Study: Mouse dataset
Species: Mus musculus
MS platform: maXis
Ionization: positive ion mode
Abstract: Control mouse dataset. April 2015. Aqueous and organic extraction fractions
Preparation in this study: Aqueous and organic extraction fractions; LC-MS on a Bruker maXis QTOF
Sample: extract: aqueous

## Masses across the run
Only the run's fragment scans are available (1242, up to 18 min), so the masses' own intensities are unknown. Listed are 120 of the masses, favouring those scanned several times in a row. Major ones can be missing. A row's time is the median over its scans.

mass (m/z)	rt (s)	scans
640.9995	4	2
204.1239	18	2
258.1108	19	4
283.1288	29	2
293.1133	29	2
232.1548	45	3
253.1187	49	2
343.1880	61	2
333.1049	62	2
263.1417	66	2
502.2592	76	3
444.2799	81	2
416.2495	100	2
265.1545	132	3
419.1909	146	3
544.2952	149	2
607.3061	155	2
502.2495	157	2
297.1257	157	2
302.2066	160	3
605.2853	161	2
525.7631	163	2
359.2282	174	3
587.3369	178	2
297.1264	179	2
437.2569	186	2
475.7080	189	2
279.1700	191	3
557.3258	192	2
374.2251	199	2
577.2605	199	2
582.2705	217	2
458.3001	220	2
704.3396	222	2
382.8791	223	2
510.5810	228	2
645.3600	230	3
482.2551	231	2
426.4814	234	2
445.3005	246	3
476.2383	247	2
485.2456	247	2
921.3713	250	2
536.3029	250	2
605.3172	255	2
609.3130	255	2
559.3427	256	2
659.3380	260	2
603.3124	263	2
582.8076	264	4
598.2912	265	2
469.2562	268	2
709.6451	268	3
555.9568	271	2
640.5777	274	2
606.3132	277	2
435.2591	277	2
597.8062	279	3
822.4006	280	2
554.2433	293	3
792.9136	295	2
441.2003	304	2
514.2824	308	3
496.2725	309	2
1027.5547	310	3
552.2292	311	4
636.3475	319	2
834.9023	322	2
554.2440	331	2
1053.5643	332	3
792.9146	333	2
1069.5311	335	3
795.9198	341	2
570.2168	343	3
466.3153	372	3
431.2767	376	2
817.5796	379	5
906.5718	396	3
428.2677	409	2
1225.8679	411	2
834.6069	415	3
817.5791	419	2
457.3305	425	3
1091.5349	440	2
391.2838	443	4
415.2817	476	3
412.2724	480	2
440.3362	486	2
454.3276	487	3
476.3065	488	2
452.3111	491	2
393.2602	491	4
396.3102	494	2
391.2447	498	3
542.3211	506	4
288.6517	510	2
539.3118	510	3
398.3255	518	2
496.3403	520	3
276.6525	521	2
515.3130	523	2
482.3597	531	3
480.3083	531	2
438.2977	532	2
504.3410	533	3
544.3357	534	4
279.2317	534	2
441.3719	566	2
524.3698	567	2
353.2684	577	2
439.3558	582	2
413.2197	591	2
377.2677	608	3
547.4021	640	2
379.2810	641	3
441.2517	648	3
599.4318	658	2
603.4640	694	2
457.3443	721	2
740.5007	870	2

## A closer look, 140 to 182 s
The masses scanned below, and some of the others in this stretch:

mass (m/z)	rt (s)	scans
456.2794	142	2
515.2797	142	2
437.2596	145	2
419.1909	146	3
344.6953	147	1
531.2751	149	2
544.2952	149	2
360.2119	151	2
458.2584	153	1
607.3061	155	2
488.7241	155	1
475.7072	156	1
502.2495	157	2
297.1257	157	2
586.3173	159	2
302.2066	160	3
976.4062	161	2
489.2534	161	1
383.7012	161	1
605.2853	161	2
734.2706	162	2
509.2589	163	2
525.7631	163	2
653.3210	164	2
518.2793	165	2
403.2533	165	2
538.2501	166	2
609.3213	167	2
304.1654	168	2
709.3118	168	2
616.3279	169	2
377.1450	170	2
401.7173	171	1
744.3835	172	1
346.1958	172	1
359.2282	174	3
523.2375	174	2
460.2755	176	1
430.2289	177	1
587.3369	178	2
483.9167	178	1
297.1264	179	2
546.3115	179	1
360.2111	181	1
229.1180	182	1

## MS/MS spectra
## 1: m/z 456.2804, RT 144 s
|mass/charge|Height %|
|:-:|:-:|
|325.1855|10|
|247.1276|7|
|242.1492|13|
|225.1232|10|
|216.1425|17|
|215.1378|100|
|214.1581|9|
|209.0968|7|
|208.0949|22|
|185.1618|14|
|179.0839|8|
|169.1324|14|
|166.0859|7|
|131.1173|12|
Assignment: Peaks explained: 242.1492 C11H20N3O3+, 215.1378 C10H19N2O3+, 169.1324 C9H17N2O+. Ion formula probably C21H38N5O6+.
Possible structures for C21H37N5O6 [M+H]+ (probability):
  0.37 Gln-Leu-Val-Pro, CC(C)CC(NC(=O)C(N)CCC(N)=O)C(=O)NC(C(=O)N1CCCC1C(=O)O)C(C)C
  0.63 other

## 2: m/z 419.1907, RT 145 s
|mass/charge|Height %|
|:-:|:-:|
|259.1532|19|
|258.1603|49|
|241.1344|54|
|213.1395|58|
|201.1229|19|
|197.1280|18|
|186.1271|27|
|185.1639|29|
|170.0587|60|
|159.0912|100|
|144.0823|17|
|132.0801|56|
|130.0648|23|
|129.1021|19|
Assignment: Assigned product ions: 170.0587 C11H8NO+, 159.0912 C10H11N2+. Ion formula probably C20H27N4O6+.
Possible structures for C20H26N4O6 [M+H]+ (probability):
  0.21 CC(C)C(NC(=O)C(N)Cc1c[nH]c2ccccc12)C(=O)NC(CC(=O)O)C(=O)O
  0.04 CCCC(NC(=O)C(N)Cc1c[nH]c2ccccc12)C(=O)NC(CC(=O)O)C(=O)O (in silico)
  0.03 CC(C)C(N)C(=O)NC(Cc1c[nH]c2ccccc12)C(=O)NC(CC(=O)O)C(=O)O
  0.72 other

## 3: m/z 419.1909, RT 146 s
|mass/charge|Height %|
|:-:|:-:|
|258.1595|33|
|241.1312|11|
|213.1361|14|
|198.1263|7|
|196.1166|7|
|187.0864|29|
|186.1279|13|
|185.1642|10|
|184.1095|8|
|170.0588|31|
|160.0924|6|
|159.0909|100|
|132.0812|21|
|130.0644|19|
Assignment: Fragments: 258.1595 C15H20N3O+, 187.0864 C11H11N2O+, 170.0588 C11H8NO+, 159.0909 C10H11N2+, 132.0812 C9H10N+, 130.0644 C9H8N+. [M+H]+ of C20H26N4O6; a weak lead is CC(C)C(NC(=O)C(N)Cc1c[nH]c2ccccc12)C(=O)NC(CC(=O)O)C(=O)O or something close to it.

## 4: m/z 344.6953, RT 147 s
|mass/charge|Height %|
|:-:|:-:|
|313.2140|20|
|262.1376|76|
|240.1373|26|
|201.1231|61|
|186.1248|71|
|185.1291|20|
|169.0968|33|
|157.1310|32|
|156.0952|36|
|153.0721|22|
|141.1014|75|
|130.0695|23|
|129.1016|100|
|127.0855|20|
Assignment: No confident formula. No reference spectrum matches.

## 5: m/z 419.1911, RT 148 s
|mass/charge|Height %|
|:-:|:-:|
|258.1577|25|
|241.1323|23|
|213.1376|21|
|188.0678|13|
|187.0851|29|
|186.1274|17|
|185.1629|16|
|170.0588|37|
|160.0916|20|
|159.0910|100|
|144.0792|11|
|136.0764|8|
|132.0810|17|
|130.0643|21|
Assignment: Assigned ions: 258.1577 C15H20N3O+, 187.0851 C11H11N2O+, 170.0588 C11H8NO+, 159.0910 C10H11N2+. [M+H]+ of C20H26N4O6; a weak lead is CC(C)C(NC(=O)C(N)Cc1c[nH]c2ccccc12)C(=O)NC(CC(=O)O)C(=O)O or something close to it.

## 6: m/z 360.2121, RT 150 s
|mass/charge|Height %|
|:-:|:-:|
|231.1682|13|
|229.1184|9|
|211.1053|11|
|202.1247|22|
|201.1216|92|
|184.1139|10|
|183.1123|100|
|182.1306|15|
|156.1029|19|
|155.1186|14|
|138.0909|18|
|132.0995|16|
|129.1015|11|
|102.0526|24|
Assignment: Precursor loses C5H7NO3 to 231.1682. [M+H]+ of C16H29N3O6; a weak lead is Glu-Val-Leu, CC(C)CC(NC(=O)C(NC(=O)C(N)CCC(=O)O)C(C)C)C(=O)O or something close to it.
Possible structures for C16H29N3O6 [M+H]+ (probability):
  0.32 Glu-Val-Leu, CC(C)CC(NC(=O)C(NC(=O)C(N)CCC(=O)O)C(C)C)C(=O)O
  0.11 Glu-Val-Ile, CCC(C)C(NC(=O)C(NC(=O)C(N)CCC(=O)O)C(C)C)C(=O)O
  0.57 other

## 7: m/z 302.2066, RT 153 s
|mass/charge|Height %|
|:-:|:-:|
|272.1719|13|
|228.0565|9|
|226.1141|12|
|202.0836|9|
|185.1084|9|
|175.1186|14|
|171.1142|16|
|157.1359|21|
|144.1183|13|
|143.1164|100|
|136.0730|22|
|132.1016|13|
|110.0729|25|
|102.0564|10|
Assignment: Peaks explained: 185.1084 C12H13N2+, 143.1164 C7H15N2O+, 132.1016 C6H14NO2+. Ion C14H28N3O4+, likely [M+H]+ of C14H27N3O4; structure open.
Possible structures for C14H27N3O4 [M+H]+ (probability):
  0.15 Val-Ala-Ile, CCC(C)C(NC(=O)C(C)NC(=O)C(N)C(C)C)C(=O)O
  0.13 Gly-Ile-Ile, CCC(C)C(NC(=O)C(NC(=O)CN)C(C)CC)C(=O)O
  0.09 Gly-Leu-Ile, CCC(C)C(NC(=O)C(CC(C)C)NC(=O)CN)C(=O)O
  0.07 Ala-Val-Leu, CC(C)CC(NC(=O)C(NC(=O)C(C)N)C(C)C)C(=O)O
  0.06 Gly-Ile-Leu, CCC(C)C(NC(=O)CN)C(=O)NC(CC(C)C)C(=O)O
  0.50 other

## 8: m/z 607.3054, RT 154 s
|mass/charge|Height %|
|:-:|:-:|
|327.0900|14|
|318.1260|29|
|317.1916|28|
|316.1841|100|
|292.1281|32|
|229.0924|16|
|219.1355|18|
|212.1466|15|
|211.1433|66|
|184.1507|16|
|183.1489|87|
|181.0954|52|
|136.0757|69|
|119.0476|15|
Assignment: Assigned product ions: 292.1281 C14H18N3O4+, 211.1433 C11H19N2O2+, 183.1489 C10H19N2O+, 136.0757 C8H10NO+. Ion C28H43N6O9+, likely [M+H]+ of C28H42N6O9; structure open. Class: Polypeptides.
Possible structures for C28H42N6O9 [M+H]+ (probability):
  0.08 CC(C)CC(NC(=O)C1CCCN1C(=O)C(CCC(N)=O)NC(=O)C(N)Cc1ccc(O)cc1)C(=O)NC(CO)C(=O)O (in silico)
  0.05 CCC(C)C(NC(=O)C1CCCN1C(=O)C(CCC(N)=O)NC(=O)C(N)Cc1ccc(O)cc1)C(=O)NC(CO)C(=O)O (in silico)
  0.87 other

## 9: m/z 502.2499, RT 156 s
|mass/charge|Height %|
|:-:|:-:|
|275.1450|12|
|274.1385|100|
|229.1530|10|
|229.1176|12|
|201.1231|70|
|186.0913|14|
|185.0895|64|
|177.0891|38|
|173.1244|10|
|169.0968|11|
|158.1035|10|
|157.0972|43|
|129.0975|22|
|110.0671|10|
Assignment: Fragment formulas: 274.1385 C11H20N3O5+, 229.1176 C10H17N2O4+, 201.1231 C9H17N2O3+, 157.0972 C7H13N2O2+. Ion formula probably C21H36N5O9+.
Possible structures for C21H35N5O9 [M+H]+ (probability):
  0.12 CC(NC(=O)C(C)NC(=O)C1CC(O)CN1C(=O)C(CCC(=O)O)NC(=O)C(N)C(C)C)C(=O)O (in silico)
  0.88 other

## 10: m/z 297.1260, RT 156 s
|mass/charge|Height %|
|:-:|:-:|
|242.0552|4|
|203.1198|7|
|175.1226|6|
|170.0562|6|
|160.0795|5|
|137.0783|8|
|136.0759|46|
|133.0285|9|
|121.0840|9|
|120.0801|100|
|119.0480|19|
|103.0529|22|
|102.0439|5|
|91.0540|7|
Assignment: Ion C14H21N2O3S+, likely [M+H]+ of C14H20N2O3S; structure open.

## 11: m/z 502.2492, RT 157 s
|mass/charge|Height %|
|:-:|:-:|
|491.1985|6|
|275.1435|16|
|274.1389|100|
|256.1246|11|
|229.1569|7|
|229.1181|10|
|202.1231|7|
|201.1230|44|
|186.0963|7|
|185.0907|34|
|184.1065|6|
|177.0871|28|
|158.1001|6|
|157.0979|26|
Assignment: Fragment formulas: 274.1389 C11H20N3O5+, 201.1230 C9H17N2O3+, 185.0907 C8H13N2O3+. Ion formula probably C21H36N5O9+.
Possible structures for C21H35N5O9 [M+H]+ (probability):
  0.12 CC(NC(=O)C(C)NC(=O)C1CC(O)CN1C(=O)C(CCC(=O)O)NC(=O)C(N)C(C)C)C(=O)O (in silico)
  0.03 CC(C)CC(NC(=O)C(N)CC(=O)O)C(=O)N1CCCC1C(=O)NCC(=O)NC(C(=O)O)C(C)O (in silico)
  0.85 other

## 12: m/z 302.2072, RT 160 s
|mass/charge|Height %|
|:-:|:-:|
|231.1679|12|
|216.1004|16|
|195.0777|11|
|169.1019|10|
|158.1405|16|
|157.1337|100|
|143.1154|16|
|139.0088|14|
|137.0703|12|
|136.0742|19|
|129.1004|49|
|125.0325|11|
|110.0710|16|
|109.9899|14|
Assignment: Ion C14H28N3O4+, likely [M+H]+ of C14H27N3O4; structure open. A better scan would help confirm this.
Possible structures for C14H27N3O4 [M+H]+ (probability):
  0.11 Ala-Ile-Val, CCC(C)C(NC(=O)C(C)N)C(=O)NC(C(=O)O)C(C)C
  0.10 Ala-Leu-Val, CC(C)CC(NC(=O)C(C)N)C(=O)NC(C(=O)O)C(C)C
  0.06 Leu-Ala-Val, CC(C)CC(N)C(=O)NC(C)C(=O)NC(C(=O)O)C(C)C
  0.73 other

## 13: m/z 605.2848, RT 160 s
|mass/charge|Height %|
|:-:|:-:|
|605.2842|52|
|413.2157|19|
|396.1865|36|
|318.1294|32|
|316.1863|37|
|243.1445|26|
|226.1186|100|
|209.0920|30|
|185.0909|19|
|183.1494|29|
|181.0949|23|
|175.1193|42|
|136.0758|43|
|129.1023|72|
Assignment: Tentative formulas, best first: C34H41N2O8+ 0.10. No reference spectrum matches.

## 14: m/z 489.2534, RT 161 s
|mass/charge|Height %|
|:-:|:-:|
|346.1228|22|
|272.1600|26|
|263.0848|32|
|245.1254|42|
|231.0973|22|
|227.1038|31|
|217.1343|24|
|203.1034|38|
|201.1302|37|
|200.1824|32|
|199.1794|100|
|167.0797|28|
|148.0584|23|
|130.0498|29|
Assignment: Ion formula probably C21H37N4O9+. This spectrum alone may not be enough to confirm it.

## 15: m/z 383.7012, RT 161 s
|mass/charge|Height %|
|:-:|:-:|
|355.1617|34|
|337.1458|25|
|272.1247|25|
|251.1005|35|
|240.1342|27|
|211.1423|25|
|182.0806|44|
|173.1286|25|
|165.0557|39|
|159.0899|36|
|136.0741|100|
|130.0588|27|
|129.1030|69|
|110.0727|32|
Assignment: Fragments with one fitting formula: 129.1030 C6H13N2O+. No confident formula. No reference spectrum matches.

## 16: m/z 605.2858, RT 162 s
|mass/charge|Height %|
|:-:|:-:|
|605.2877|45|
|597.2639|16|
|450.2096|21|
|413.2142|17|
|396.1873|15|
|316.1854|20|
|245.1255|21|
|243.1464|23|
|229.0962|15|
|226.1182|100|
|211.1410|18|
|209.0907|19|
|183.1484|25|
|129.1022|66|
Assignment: No confident formula. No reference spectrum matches.

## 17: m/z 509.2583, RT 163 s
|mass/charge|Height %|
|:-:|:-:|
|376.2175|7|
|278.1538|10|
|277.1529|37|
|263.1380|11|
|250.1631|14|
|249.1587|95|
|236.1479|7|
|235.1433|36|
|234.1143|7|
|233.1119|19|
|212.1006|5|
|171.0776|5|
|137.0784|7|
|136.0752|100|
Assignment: Assigned product ions: 277.1529 C15H21N2O3+, 249.1587 C14H21N2O2+, 235.1433 C13H19N2O2+, 136.0752 C8H10NO+. Ion C24H37N4O8+, likely [M+H]+ of C24H36N4O8; structure open. Class: Polypeptides.

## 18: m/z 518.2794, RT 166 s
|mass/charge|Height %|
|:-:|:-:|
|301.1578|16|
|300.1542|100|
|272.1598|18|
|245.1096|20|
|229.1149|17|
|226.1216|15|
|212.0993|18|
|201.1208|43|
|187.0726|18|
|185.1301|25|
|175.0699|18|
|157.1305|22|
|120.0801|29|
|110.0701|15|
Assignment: No confident formula. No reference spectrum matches.

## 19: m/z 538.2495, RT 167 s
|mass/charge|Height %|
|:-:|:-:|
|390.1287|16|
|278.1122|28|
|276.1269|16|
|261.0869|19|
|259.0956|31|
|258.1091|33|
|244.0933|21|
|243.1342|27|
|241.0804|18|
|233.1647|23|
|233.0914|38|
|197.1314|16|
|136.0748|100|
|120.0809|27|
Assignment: Assigned ions: 278.1122 C13H16N3O4+, 233.0914 C12H13N2O3+, 136.0748 C8H10NO+, 120.0809 C8H10N+. Ion C24H36N5O9+, likely [M+H]+ of C24H35N5O9; structure open. Class: Polypeptides.

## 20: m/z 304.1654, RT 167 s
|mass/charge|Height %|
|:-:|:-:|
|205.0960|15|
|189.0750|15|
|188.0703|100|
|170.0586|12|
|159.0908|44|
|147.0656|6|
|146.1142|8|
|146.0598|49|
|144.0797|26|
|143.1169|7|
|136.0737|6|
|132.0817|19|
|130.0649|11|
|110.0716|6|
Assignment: Fragment formulas: 188.0703 C11H10NO2+, 159.0908 C10H11N2+, 146.0598 C9H8NO+, 144.0797 C10H10N+. [M+H]+ of C16H21N3O3; a weak lead is Val-trp, CC(C)C(N)C(=O)NC(Cc1c[nH]c2ccccc12)C(=O)O or something close to it. Class: Carboxylic acids and derivatives.

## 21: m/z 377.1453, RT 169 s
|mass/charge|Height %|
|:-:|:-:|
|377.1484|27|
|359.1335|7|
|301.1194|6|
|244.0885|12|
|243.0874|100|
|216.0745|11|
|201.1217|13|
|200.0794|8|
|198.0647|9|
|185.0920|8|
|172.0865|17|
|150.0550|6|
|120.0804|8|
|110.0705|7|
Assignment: [M+H]+ of C17H20N4O6; best candidate, uncertain: Riboflavin, Cc1cc2nc3c(=O)[nH]c(=O)nc-3n(CC(O)C(O)C(O)CO)c2cc1C. Class: Pteridines and derivatives. A better scan would help confirm this.
Possible structures for C17H20N4O6 [M+H]+ (probability):
  0.62 Riboflavin, Cc1cc2nc3c(=O)[nH]c(=O)nc-3n(CC(O)C(O)C(O)CO)c2cc1C
  0.07 Cc1cc2nc(-c3nnco3)c(=O)n(CC(O)C(O)C(O)CO)c2cc1C
  0.05 Cc1cc2nc3[nH]c(=O)n(CC(O)C(O)C(O)CO)c(=O)c3nc2cc1C
  0.05 Cc1cccc2c1nc1c(=O)n(C)c(=O)nc-1n2CC(O)C(O)C(O)CO
  0.21 other

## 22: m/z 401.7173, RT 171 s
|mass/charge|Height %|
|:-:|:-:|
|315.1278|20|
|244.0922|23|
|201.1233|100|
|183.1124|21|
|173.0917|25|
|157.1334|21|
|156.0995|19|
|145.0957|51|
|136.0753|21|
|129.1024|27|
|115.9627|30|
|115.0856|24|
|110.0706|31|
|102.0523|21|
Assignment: Fragments with one fitting formula: 145.0957 C6H13N2O2+, 115.0856 C5H11N2O+. No confident formula. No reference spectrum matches.

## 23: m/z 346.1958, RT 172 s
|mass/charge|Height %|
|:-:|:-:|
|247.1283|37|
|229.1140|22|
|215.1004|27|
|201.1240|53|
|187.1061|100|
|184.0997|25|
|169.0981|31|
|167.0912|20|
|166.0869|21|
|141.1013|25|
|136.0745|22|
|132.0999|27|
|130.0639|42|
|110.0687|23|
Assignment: Tentative formulas, best first: C15H28N3O6+ 0.11. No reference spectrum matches.

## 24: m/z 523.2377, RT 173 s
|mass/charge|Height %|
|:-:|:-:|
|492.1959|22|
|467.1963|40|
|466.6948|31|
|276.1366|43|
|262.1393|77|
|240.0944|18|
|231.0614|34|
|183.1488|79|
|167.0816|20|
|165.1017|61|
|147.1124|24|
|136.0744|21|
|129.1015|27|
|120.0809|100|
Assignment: Precursor loses CH5N to 492.1959. Fragments with one fitting formula: 120.0809 C8H10N+. Possible markers: 120.0809 (phenylalanine immonium). No confident formula. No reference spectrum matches.

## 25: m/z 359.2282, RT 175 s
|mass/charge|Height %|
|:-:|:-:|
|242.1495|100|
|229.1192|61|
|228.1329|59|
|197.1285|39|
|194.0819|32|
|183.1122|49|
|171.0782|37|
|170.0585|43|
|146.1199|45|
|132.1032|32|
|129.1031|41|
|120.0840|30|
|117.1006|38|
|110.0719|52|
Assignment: Fragments with one fitting formula: 129.1031 C6H13N2O+, 117.1006 C5H13N2O+. No confident formula. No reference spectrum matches.

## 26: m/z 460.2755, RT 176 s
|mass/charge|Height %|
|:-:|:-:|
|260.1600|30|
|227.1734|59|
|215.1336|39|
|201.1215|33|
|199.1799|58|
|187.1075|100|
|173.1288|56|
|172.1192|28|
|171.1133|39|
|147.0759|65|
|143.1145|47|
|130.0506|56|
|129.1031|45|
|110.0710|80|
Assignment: Fragments with one fitting formula: 129.1031 C6H13N2O+. No confident formula. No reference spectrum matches.

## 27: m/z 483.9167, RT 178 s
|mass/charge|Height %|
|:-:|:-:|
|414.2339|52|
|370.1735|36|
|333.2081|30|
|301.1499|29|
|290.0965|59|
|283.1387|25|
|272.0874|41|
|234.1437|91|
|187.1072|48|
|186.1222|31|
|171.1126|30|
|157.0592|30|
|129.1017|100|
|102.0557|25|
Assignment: Fragments with one fitting formula: 102.0557 C4H8NO2+. No confident formula. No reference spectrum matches.

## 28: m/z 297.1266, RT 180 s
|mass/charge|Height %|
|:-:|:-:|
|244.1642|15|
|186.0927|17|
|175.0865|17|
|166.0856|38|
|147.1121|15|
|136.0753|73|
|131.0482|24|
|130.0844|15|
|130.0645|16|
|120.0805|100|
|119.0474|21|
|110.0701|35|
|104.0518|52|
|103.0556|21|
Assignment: Ion C14H21N2O3S+, likely [M+H]+ of C14H20N2O3S; structure open. A better scan would help confirm this.

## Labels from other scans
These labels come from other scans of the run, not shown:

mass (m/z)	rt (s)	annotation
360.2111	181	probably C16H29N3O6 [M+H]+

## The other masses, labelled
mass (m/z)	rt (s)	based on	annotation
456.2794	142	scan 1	tentatively C21H38N5O6+
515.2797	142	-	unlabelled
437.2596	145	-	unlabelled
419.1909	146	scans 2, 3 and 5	tentatively CC(C)C(NC(=O)C(N)Cc1c[nH]c2ccccc12)C(=O)NC(CC(=O)O)C(=O)O or an isomer, C20H26N4O6 [M+H]+
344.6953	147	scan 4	unlabelled
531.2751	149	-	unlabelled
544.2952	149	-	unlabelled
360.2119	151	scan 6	tentatively Glu-Val-Leu or an isomer, C16H29N3O6 [M+H]+
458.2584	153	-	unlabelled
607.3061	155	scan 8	probably C28H42N6O9 [M+H]+
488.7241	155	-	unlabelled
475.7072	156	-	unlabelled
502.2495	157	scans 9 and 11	tentatively C21H36N5O9+
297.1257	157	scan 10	probably C14H20N2O3S [M+H]+
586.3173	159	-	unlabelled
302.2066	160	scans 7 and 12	probably C14H27N3O4 [M+H]+
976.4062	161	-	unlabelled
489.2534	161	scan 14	tentatively C21H37N4O9+
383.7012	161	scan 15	unlabelled
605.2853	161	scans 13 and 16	unlabelled
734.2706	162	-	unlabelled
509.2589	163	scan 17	probably C24H36N4O8 [M+H]+
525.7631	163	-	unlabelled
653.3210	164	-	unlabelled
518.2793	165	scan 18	unlabelled
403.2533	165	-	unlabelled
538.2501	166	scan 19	probably C24H35N5O9 [M+H]+
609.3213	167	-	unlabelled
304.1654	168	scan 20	tentatively Val-trp or an isomer, C16H21N3O3 [M+H]+
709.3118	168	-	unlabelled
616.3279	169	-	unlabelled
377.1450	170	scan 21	tentatively Riboflavin, C17H20N4O6 [M+H]+
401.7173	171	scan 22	unlabelled
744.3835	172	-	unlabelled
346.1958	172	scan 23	unlabelled
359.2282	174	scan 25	unlabelled
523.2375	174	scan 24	unlabelled
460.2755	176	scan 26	unlabelled
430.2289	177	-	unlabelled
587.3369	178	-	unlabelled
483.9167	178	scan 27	unlabelled
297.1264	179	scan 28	probably C14H20N2O3S [M+H]+
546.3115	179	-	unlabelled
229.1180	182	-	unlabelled